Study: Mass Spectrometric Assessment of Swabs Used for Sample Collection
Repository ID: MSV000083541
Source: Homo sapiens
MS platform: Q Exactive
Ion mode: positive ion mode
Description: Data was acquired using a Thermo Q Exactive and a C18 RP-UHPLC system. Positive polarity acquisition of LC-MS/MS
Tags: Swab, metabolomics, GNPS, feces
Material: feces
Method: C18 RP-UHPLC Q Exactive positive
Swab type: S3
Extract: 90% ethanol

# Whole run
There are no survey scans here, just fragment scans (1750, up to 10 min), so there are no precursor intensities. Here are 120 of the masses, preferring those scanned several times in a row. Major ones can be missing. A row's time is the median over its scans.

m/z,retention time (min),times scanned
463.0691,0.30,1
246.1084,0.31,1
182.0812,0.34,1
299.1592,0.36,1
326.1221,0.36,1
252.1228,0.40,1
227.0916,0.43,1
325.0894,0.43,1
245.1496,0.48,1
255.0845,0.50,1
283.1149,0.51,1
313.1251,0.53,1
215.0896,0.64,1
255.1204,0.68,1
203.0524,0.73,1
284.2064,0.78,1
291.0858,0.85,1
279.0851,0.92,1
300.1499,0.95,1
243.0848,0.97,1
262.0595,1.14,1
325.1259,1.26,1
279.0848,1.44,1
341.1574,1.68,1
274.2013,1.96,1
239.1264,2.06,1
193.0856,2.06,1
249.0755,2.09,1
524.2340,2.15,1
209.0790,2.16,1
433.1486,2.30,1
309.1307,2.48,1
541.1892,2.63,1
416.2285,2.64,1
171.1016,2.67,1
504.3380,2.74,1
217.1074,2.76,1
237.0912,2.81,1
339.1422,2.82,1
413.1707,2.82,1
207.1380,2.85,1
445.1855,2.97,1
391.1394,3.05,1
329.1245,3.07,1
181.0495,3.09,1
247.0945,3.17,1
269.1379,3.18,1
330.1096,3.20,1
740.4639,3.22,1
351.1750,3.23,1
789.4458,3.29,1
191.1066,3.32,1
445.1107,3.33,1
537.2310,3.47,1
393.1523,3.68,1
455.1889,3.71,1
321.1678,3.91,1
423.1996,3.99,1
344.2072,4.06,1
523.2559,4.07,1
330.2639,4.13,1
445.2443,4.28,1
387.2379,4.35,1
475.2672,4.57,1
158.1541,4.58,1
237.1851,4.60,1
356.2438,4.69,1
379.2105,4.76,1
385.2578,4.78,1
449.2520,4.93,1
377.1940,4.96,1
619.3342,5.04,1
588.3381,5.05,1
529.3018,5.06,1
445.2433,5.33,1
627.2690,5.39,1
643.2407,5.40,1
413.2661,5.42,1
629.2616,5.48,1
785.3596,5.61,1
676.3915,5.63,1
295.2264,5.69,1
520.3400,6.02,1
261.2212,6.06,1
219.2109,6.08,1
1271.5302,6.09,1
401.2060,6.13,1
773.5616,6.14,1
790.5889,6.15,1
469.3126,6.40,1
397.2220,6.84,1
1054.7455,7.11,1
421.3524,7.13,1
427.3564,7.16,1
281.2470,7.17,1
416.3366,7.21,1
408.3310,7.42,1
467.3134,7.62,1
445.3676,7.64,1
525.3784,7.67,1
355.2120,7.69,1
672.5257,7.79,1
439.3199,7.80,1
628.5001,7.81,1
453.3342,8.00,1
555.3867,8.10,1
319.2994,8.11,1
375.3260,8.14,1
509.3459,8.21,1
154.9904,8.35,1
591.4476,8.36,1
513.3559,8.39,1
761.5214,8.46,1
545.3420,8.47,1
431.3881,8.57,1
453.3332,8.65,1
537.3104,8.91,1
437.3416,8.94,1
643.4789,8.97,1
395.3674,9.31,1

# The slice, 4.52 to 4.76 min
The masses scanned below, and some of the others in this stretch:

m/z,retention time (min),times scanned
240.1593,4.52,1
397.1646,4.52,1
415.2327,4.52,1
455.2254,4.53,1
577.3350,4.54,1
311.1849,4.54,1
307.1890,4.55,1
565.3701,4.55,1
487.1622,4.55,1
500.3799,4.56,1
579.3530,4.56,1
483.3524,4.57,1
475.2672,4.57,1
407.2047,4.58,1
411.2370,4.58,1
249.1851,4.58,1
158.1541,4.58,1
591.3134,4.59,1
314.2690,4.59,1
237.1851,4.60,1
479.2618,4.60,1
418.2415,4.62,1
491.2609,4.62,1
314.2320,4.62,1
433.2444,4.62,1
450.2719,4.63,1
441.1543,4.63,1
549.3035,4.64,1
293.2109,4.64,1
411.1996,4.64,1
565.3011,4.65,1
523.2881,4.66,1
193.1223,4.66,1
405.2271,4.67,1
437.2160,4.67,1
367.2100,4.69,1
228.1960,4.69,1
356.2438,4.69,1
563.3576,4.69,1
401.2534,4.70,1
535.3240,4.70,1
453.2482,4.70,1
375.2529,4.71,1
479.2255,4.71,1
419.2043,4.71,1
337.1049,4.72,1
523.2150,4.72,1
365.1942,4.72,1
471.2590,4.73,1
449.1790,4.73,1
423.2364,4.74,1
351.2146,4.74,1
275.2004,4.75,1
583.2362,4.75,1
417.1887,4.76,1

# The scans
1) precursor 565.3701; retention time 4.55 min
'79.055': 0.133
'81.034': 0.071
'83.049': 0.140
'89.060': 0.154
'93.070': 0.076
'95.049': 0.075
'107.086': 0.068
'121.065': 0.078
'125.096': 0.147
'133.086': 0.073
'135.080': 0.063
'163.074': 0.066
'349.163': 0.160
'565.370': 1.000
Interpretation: By mass alone: 135.080 C9H11O+, 133.086 C6H13O3+, 121.065 C8H9O+, 107.086 C8H11+, 95.049 C6H7O+, 93.070 C7H9+, 89.060 C4H9O2+, 83.049 C5H7O+, 81.034 C5H5O+, 79.055 C6H7+.

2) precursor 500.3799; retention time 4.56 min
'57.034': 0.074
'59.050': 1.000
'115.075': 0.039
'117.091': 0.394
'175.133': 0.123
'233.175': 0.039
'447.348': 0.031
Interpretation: [M+NH4]+ of C24H50O9, probably PPG (8), CC(O)COC(C)COC(C)COC(C)COC(C)COC(C)COC(C)COC(C)CO. (p = 0.72). Class: Organooxygen compounds.
Chance of each structure for C24H50O9 [M+NH4]+:
- PPG (8), CC(O)COC(C)COC(C)COC(C)COC(C)COC(C)COC(C)COC(C)CO: 0.72
- CC(O)COC(C)COC(C)COC(C)COCC(C)OCC(C)OCC(C)OCC(C)O: 0.06
- something else: 0.22
Peaks:
- 175.133 = C9H19O3+
- 117.091 = C6H13O2+
- 59.050 = C3H7O+
- 57.034 = C3H5O+

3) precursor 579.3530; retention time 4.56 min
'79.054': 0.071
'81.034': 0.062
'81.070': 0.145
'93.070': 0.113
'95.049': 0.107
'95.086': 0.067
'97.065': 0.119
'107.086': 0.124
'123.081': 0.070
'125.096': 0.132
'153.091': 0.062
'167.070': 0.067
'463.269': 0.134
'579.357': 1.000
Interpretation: The ion is C32H51O9+. (p = 0.96).
Peaks:
- 579.357 = precursor
- 463.269 = C26H39O7+
- 167.070 = C9H11O3+
- 153.091 = C9H13O2+
- 123.081 = C8H11O+
- 107.086 = C8H11+
- 97.065 = C6H9O+
- 95.086 = C7H11+
- 95.049 = C6H7O+
- 93.070 = C7H9+
- 81.070 = C6H9+
- 81.034 = C5H5O+
- 79.054 = C6H7+

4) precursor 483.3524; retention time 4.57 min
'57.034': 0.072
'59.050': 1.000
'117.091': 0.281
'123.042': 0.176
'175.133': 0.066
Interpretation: Elutes with scan 2, and together they fit one molecule, C24H50O9, as [M+NH4]+ there and [M+H]+ here. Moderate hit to PPG (8), CC(O)COC(C)COC(C)COC(C)COC(C)COC(C)COC(C)COC(C)CO; C24H50O9 as [M+H]+. The formula is firmer than the structure. (Organic oxygen compounds / Organooxygen compounds).
Peaks:
- 175.133 = C9H19O3+
- 117.091 = C6H13O2+
- 59.050 = C3H7O+
- 57.034 = C3H5O+

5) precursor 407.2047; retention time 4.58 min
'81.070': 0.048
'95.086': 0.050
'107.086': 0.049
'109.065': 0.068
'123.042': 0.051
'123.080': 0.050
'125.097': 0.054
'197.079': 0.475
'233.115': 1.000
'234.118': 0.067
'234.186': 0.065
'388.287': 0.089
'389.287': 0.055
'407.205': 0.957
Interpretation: Likely formula C20H32O7 ([M+Na]+, ion C20H32NaO7+). (p = 0.79).
Chance of each structure for C20H32O7 [M+Na]+:
- CCC1CC(C)C(=O)C=CC=CC(O)C(C)OC(=O)CC(O)C(OC)C1O: 0.10
- CCC1C(O)C(C)C(=O)C=CC=CCC(C)OC(=O)CC(O)C(OC)C1O: 0.08
- something else: 0.82
Peaks:
- 407.205 = precursor
- 233.115 = C12H18NaO3+
- 197.079 = C8H14NaO4+
- 123.080 = C8H11O+
- 123.042 = C5H8NaO2+
- 109.065 = C7H9O+
- 107.086 = C8H11+
- 95.086 = C7H11+
- 81.070 = C6H9+

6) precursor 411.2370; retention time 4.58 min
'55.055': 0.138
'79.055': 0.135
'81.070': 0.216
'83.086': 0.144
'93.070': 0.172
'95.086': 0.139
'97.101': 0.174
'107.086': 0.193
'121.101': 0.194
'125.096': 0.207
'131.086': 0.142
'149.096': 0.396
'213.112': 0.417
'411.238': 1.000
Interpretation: Ion formula probably C22H35O7+. Another ion of the same compound would help confirm this. (p = 0.74).
Peaks:
- 411.238 = precursor
- 213.112 = C11H17O4+
- 149.096 = C10H13O+
- 131.086 = C10H11+
- 107.086 = C8H11+
- 97.101 = C7H13+
- 95.086 = C7H11+
- 93.070 = C7H9+
- 83.086 = C6H11+
- 81.070 = C6H9+
- 79.055 = C6H7+
- 55.055 = C4H7+

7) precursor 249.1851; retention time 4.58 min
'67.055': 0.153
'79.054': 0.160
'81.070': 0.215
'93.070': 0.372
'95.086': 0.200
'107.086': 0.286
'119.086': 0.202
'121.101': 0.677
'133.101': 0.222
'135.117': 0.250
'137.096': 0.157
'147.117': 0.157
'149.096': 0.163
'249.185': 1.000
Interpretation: The ion is C16H25O2+. (p = 1.00).
Peaks:
- 249.185 = precursor
- 149.096 = C10H13O+
- 147.117 = C11H15+
- 137.096 = C9H13O+
- 135.117 = C10H15+
- 133.101 = C10H13+
- 119.086 = C9H11+
- 107.086 = C8H11+
- 95.086 = C7H11+
- 93.070 = C7H9+
- 81.070 = C6H9+
- 79.054 = C6H7+
- 67.055 = C5H7+

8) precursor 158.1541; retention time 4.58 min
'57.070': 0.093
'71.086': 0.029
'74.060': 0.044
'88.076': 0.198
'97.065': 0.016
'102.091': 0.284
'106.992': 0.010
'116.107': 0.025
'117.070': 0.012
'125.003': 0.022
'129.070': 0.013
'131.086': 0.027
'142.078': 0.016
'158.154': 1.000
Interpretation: Likely formula C9H19NO ([M+H]+, ion C9H20NO+). (p = 0.94).
Peaks:
- 158.154 = precursor
- 116.107 = C6H14NO+ (loss of C3H6)
- 102.091 = C5H12NO+ (loss of C4H8)
- 88.076 = C4H10NO+ (loss of C5H10)
- 74.060 = C3H8NO+ (loss of C6H12)
- 71.086 = C5H11+ (loss of C4H9NO)
- 57.070 = C4H9+

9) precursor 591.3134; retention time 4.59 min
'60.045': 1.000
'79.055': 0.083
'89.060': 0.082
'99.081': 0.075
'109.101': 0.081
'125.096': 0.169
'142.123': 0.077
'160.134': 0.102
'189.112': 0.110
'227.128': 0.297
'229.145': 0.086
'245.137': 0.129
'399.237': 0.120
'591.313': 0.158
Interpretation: Ion formula probably C28H43N6O8+. The call may need more than this one scan. (p = 0.56).
Peaks:
- 591.313 = precursor
- 399.237 = C21H35O7+
- 227.128 = C12H19O4+
- 189.112 = C9H17O4+
- 160.134 = C8H18NO2+
- 142.123 = C8H16NO+
- 109.101 = C8H13+
- 99.081 = C6H11O+
- 79.055 = C6H7+
- 60.045 = C2H6NO+

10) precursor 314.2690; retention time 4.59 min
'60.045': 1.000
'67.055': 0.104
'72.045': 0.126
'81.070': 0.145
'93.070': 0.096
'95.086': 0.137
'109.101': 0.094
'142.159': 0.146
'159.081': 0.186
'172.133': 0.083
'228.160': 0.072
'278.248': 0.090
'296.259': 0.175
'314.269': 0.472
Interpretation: The ion is C18H36NO3+. (p = 1.00).
Peaks:
- 314.269 = precursor
- 296.259 = C18H34NO2+ (loss of H2O)
- 278.248 = C18H32NO+ (loss of 2 H2O)
- 228.160 = C12H22NO3+ (loss of C6H14)
- 172.133 = C9H18NO2+
- 142.159 = C9H20N+
- 109.101 = C8H13+
- 95.086 = C7H11+
- 93.070 = C7H9+
- 81.070 = C6H9+
- 72.045 = C3H6NO+
- 67.055 = C5H7+
- 60.045 = C2H6NO+

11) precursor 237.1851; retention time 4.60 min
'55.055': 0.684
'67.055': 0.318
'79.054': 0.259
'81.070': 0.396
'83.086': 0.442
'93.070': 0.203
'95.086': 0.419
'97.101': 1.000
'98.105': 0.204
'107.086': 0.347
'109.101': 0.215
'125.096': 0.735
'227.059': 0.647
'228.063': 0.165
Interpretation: Likely formula C15H24O2 ([M+H]+, ion C15H25O2+). (p = 0.96).
Peaks:
- 109.101 = C8H13+
- 107.086 = C8H11+
- 97.101 = C7H13+
- 95.086 = C7H11+
- 93.070 = C7H9+
- 83.086 = C6H11+
- 81.070 = C6H9+
- 79.054 = C6H7+
- 67.055 = C5H7+
- 55.055 = C4H7+

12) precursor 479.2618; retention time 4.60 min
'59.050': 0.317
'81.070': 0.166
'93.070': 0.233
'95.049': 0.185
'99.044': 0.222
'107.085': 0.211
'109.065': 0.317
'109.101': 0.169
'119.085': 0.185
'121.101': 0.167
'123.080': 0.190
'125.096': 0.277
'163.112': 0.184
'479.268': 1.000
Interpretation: By mass alone: 163.112 C11H15O+, 123.080 C8H11O+, 119.085 C9H11+, 109.101 C8H13+, 109.065 C7H9O+, 107.085 C8H11+, 99.044 C5H7O2+, 95.049 C6H7O+, 93.070 C7H9+, 81.070 C6H9+, 59.050 C3H7O+. Ranked ion formulas (unconfirmed): C24H40NaO8+ 0.24.

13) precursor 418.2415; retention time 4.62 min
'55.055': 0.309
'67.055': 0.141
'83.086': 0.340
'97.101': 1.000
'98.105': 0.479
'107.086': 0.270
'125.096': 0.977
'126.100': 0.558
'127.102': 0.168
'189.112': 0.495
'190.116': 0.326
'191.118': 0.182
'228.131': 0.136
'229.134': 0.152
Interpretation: By mass alone: 107.086 C8H11+, 97.101 C7H13+, 83.086 C6H11+, 67.055 C5H7+, 55.055 C4H7+.

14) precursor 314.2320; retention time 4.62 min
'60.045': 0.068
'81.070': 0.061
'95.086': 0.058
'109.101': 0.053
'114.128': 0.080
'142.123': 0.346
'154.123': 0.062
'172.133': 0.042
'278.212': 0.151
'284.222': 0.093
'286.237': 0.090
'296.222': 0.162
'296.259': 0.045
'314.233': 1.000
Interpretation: The ion is C17H32NO4+. (p = 0.97).
Peaks:
- 314.233 = precursor
- 296.222 = C17H30NO3+ (loss of H2O)
- 286.237 = C16H32NO3+ (loss of CO)
- 284.222 = C16H30NO3+ (loss of CH2O)
- 278.212 = C17H28NO2+ (loss of 2 H2O)
- 172.133 = C9H18NO2+
- 154.123 = C9H16NO+
- 142.123 = C8H16NO+
- 114.128 = C7H16N+
- 109.101 = C8H13+
- 95.086 = C7H11+
- 81.070 = C6H9+
- 60.045 = C2H6NO+

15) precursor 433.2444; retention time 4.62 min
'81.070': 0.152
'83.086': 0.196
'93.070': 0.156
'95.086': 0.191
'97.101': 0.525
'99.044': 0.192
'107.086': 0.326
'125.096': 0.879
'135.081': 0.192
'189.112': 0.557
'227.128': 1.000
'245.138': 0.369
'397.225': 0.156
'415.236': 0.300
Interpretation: Reads as magnesium adduct ion (MgC18H39N3O5S+). (p = 0.54)

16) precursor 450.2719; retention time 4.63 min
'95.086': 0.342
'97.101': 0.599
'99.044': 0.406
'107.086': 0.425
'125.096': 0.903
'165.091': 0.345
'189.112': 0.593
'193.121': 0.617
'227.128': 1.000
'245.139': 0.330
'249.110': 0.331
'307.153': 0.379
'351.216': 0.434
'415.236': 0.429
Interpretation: Ion formula probably C21H40NO9+.
Peaks:
- 351.216 = C20H31O5+
- 245.139 = C12H21O5+
- 227.128 = C12H19O4+
- 189.112 = C9H17O4+
- 165.091 = C10H13O2+
- 107.086 = C8H11+
- 99.044 = C5H7O2+
- 97.101 = C7H13+
- 95.086 = C7H11+

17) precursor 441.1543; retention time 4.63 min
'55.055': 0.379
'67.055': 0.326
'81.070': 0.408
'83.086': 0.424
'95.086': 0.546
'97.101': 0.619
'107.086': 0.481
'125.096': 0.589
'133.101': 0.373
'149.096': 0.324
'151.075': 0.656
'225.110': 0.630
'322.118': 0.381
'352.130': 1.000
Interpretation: By mass alone: 149.096 C10H13O+, 133.101 C10H13+, 107.086 C8H11+, 97.101 C7H13+, 95.086 C7H11+, 83.086 C6H11+, 81.070 C6H9+, 67.055 C5H7+, 55.055 C4H7+.

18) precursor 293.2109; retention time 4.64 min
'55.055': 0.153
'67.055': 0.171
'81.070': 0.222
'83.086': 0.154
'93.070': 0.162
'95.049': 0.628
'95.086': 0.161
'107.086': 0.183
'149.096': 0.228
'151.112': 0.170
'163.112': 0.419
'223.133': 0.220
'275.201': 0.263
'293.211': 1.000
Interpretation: The ion is C18H29O3+. (p = 1.00).
Peaks:
- 293.211 = precursor
- 275.201 = C18H27O2+ (loss of H2O)
- 223.133 = C13H19O3+ (loss of C5H10)
- 163.112 = C11H15O+
- 151.112 = C10H15O+
- 149.096 = C10H13O+
- 107.086 = C8H11+
- 95.086 = C7H11+
- 95.049 = C6H7O+
- 93.070 = C7H9+
- 83.086 = C6H11+
- 81.070 = C6H9+
- 67.055 = C5H7+
- 55.055 = C4H7+

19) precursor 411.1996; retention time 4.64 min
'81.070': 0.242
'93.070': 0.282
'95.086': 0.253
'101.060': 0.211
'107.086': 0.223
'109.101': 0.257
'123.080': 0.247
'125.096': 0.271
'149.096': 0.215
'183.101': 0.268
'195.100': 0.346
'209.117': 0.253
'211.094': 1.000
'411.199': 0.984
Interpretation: By mass alone: 149.096 C10H13O+, 109.101 C8H13+, 107.086 C8H11+, 101.060 C5H9O2+, 95.086 C7H11+, 93.070 C7H9+, 81.070 C6H9+. Ranked ion formulas (unconfirmed): C19H32NaO8+ 0.13. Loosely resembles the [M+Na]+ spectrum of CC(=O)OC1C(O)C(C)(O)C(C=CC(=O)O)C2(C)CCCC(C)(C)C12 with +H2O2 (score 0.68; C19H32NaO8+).

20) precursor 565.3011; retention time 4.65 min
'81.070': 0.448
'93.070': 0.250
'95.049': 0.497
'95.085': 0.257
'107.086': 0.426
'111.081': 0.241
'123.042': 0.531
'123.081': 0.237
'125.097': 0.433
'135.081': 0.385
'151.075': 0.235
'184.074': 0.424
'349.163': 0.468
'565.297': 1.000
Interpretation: By mass alone: 135.081 C9H11O+, 123.081 C8H11O+, 111.081 C7H11O+, 107.086 C8H11+, 95.085 C7H11+, 95.049 C6H7O+, 93.070 C7H9+, 81.070 C6H9+.

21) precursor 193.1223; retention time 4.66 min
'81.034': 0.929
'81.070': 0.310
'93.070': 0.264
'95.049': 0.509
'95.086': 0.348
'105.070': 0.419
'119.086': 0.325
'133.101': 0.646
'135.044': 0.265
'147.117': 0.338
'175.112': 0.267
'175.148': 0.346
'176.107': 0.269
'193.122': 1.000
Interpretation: The ion is C12H17O2+. (p = 1.00).
Peaks:
- 193.122 = precursor
- 175.112 = C12H15O+ (loss of H2O)
- 147.117 = C11H15+ (loss of CH2O2)
- 135.044 = C8H7O2+ (loss of C4H10)
- 133.101 = C10H13+ (loss of C2H4O2)
- 119.086 = C9H11+ (loss of C3H6O2)
- 105.070 = C8H9+ (loss of C4H8O2)
- 95.086 = C7H11+ (loss of C5H6O2)
- 95.049 = C6H7O+ (loss of C6H10O)
- 93.070 = C7H9+
- 81.070 = C6H9+
- 81.034 = C5H5O+

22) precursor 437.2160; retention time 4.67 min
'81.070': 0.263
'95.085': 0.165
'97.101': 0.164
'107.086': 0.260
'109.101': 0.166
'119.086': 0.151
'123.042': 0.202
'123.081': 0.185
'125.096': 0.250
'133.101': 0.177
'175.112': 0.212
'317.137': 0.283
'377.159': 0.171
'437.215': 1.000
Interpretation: Ion formula probably C21H34NaO8+. Another ion of the same compound would help confirm this. (p = 0.52).
Peaks:
- 437.215 = precursor
- 377.159 = C18H26NaO7+ (loss of C3H8O)
- 317.137 = C16H22NaO5+
- 175.112 = C12H15O+
- 133.101 = C10H13+
- 123.081 = C8H11O+
- 123.042 = C5H8NaO2+
- 119.086 = C9H11+
- 109.101 = C8H13+
- 107.086 = C8H11+
- 97.101 = C7H13+
- 95.085 = C7H11+
- 81.070 = C6H9+

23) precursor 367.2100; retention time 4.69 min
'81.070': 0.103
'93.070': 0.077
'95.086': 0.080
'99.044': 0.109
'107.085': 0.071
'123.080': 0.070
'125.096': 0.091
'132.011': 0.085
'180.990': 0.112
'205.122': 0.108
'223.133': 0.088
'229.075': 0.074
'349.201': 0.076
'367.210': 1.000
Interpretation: Ion formula probably C20H31O6+. This scan alone may not settle the call. (p = 0.79).
Peaks:
- 367.210 = precursor
- 349.201 = C20H29O5+ (loss of H2O)
- 223.133 = C13H19O3+
- 205.122 = C13H17O2+
- 123.080 = C8H11O+
- 107.085 = C8H11+
- 99.044 = C5H7O2+
- 95.086 = C7H11+
- 93.070 = C7H9+
- 81.070 = C6H9+

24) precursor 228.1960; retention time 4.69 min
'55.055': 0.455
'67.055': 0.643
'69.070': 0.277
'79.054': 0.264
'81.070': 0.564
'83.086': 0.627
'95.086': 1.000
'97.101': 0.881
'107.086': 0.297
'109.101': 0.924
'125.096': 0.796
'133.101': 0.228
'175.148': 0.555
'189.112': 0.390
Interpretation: The ion is C13H26NO2+. (p = 1.00). Class: Fatty Acyls.
Peaks:
- 175.148 = C13H19+ (loss of 2 H2O + NH3)
- 133.101 = C10H13+
- 109.101 = C8H13+
- 107.086 = C8H11+
- 97.101 = C7H13+
- 95.086 = C7H11+
- 83.086 = C6H11+
- 81.070 = C6H9+
- 79.054 = C6H7+
- 69.070 = C5H9+
- 67.055 = C5H7+
- 55.055 = C4H7+

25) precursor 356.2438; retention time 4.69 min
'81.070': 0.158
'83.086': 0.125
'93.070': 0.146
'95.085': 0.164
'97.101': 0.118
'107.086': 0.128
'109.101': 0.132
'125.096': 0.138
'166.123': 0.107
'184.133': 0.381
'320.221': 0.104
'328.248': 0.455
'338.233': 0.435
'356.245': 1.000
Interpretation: The ion is C19H34NO5+. (p = 0.98).
Peaks:
- 356.245 = precursor
- 338.233 = C19H32NO4+ (loss of H2O)
- 328.248 = C18H34NO4+ (loss of CO)
- 184.133 = C10H18NO2+
- 166.123 = C10H16NO+
- 109.101 = C8H13+
- 107.086 = C8H11+
- 97.101 = C7H13+
- 95.085 = C7H11+
- 93.070 = C7H9+
- 83.086 = C6H11+
- 81.070 = C6H9+

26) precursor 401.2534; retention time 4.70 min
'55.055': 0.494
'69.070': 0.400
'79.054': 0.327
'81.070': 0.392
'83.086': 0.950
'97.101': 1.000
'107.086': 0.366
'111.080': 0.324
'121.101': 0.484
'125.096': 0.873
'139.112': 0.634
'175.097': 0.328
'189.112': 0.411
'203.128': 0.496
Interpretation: Likely formula C21H36O7 ([M+H]+, ion C21H37O7+). (p = 0.77).
Chance of each structure for C21H36O7 [M+H]+:
- Bonactin, CCC(O)CC1CCC(C(C)C(=O)OC(C)CC2CCC(C(C)C(=O)O)O2)O1: 0.10
- something else: 0.90
Peaks:
- 203.128 = C10H19O4+
- 189.112 = C9H17O4+
- 175.097 = C8H15O4+
- 139.112 = C9H15O+
- 111.080 = C7H11O+
- 107.086 = C8H11+
- 97.101 = C7H13+
- 83.086 = C6H11+
- 81.070 = C6H9+
- 79.054 = C6H7+
- 69.070 = C5H9+
- 55.055 = C4H7+

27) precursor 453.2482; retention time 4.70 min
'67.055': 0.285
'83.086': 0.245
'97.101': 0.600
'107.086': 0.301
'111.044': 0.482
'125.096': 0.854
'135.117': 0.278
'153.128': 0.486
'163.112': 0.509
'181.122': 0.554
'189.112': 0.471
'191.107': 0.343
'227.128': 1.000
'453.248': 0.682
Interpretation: The ion is C24H37O8+. (p = 0.95).
Peaks:
- 453.248 = precursor
- 227.128 = C12H19O4+
- 191.107 = C12H15O2+
- 189.112 = C9H17O4+
- 181.122 = C11H17O2+
- 163.112 = C11H15O+
- 153.128 = C10H17O+
- 135.117 = C10H15+
- 111.044 = C6H7O2+
- 107.086 = C8H11+
- 97.101 = C7H13+
- 83.086 = C6H11+
- 67.055 = C5H7+

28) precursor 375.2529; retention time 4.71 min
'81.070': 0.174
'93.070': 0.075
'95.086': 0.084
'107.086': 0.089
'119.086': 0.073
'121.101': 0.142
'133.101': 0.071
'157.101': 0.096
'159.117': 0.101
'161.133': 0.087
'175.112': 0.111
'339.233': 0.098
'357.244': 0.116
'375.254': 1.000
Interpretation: Likely formula C23H34O4 ([M+H]+, ion C23H35O4+). (p = 0.78).
Peaks:
- 375.254 = precursor
- 357.244 = C23H33O3+ (loss of H2O)
- 339.233 = C23H31O2+ (loss of 2 H2O)
- 175.112 = C12H15O+
- 161.133 = C12H17+
- 159.117 = C12H15+
- 157.101 = C12H13+
- 133.101 = C10H13+
- 119.086 = C9H11+
- 107.086 = C8H11+
- 95.086 = C7H11+
- 93.070 = C7H9+
- 81.070 = C6H9+

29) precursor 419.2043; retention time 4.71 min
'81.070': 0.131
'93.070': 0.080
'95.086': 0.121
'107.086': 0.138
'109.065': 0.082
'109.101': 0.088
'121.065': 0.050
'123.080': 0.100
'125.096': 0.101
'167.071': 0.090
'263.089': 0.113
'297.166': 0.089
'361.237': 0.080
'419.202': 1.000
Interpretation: Ion formula probably C21H32NaO7+. (p = 0.64).
Chance of each structure for C21H32O7 [M+Na]+:
- 21-hydroxyrustmicin, C=C1C=C(CO)C(CC)OC(=O)C(C)C(=O)C(O)(CO)CC(OC)=CC(C)C1: 0.26
- COC1CC2CC(C)C(=O)C=CC=CCC(C)OC(=O)CC(O)C(OC)C2O1: 0.07
- something else: 0.67
Peaks:
- 419.202 = precursor
- 263.089 = C12H16NaO5+
- 167.071 = C9H11O3+
- 123.080 = C8H11O+
- 121.065 = C8H9O+
- 109.101 = C8H13+
- 109.065 = C7H9O+
- 107.086 = C8H11+
- 95.086 = C7H11+
- 93.070 = C7H9+
- 81.070 = C6H9+

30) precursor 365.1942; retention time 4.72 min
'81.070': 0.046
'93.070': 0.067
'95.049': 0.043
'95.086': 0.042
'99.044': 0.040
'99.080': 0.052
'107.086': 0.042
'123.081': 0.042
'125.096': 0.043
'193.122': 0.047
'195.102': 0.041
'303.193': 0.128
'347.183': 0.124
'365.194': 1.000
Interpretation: Ion formula probably C18H30NaO6+. This scan alone may not settle the call. (p = 0.57).
Peaks:
- 365.194 = precursor
- 347.183 = C18H28NaO5+ (loss of H2O)
- 303.193 = C17H28NaO3+ (loss of CH2O3)
- 195.102 = C11H15O3+
- 193.122 = C12H17O2+
- 123.081 = C8H11O+
- 107.086 = C8H11+
- 99.080 = C6H11O+
- 99.044 = C5H7O2+
- 95.086 = C7H11+
- 95.049 = C6H7O+
- 93.070 = C7H9+
- 81.070 = C6H9+

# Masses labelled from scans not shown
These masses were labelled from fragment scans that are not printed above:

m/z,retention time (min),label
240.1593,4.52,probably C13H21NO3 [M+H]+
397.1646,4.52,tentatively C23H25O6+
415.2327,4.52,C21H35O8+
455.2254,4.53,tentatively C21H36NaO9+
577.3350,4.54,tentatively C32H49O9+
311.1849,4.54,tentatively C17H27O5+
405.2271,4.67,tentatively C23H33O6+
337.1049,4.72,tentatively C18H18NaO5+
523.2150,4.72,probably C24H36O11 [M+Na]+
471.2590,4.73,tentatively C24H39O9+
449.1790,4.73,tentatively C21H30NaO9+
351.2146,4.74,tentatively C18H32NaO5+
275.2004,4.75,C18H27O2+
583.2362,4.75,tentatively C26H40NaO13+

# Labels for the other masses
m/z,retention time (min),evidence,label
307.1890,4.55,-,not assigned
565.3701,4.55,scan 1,not assigned
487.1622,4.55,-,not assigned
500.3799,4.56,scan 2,"likely PPG (8), C24H50O9 [M+NH4]+, usually a lab contaminant"
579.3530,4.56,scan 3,C32H51O9+
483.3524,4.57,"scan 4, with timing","probably [M+H]+ of the molecule that gives 500.3799 (likely PPG (8)), usually a lab contaminant"
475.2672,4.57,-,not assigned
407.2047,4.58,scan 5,probably C20H32O7 [M+Na]+
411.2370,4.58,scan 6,tentatively C22H35O7+
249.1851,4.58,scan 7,C16H25O2+
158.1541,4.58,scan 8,probably C9H19NO [M+H]+
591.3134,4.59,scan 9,tentatively C28H43N6O8+
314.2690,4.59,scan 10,C18H36NO3+
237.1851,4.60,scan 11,probably C15H24O2 [M+H]+
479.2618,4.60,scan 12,not assigned
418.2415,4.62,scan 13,not assigned
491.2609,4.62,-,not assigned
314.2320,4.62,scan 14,C17H32NO4+
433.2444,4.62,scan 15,probably a magnesium adduct ion
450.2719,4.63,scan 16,tentatively C21H40NO9+
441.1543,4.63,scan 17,not assigned
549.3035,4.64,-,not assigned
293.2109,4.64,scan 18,C18H29O3+
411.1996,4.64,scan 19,not assigned
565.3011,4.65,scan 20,not assigned
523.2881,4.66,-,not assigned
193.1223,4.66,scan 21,C12H17O2+
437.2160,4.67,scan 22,tentatively C21H34NaO8+
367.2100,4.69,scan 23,tentatively C20H31O6+
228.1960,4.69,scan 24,C13H26NO2+
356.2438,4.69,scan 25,C19H34NO5+
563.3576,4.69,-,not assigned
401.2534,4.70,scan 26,probably C21H36O7 [M+H]+
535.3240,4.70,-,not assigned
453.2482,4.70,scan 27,C24H37O8+
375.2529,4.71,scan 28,probably C23H34O4 [M+H]+
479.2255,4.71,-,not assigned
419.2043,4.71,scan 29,tentatively C21H32NaO7+
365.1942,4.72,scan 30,tentatively C18H30NaO6+
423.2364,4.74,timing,probably [M+Na]+ of the molecule that gives 401.2534 (C21H36O7)
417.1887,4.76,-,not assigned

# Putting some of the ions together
- At 4.56 min, 2 masses probably come from one molecule, likely PPG (8) (C24H50O9), usually a lab contaminant: 500.3799 [M+NH4]+ and 483.3524 [M+H]+.
- At 4.70 min, 2 masses probably come from one molecule, C21H36O7: 401.2534 [M+H]+ and 423.2364 [M+Na]+.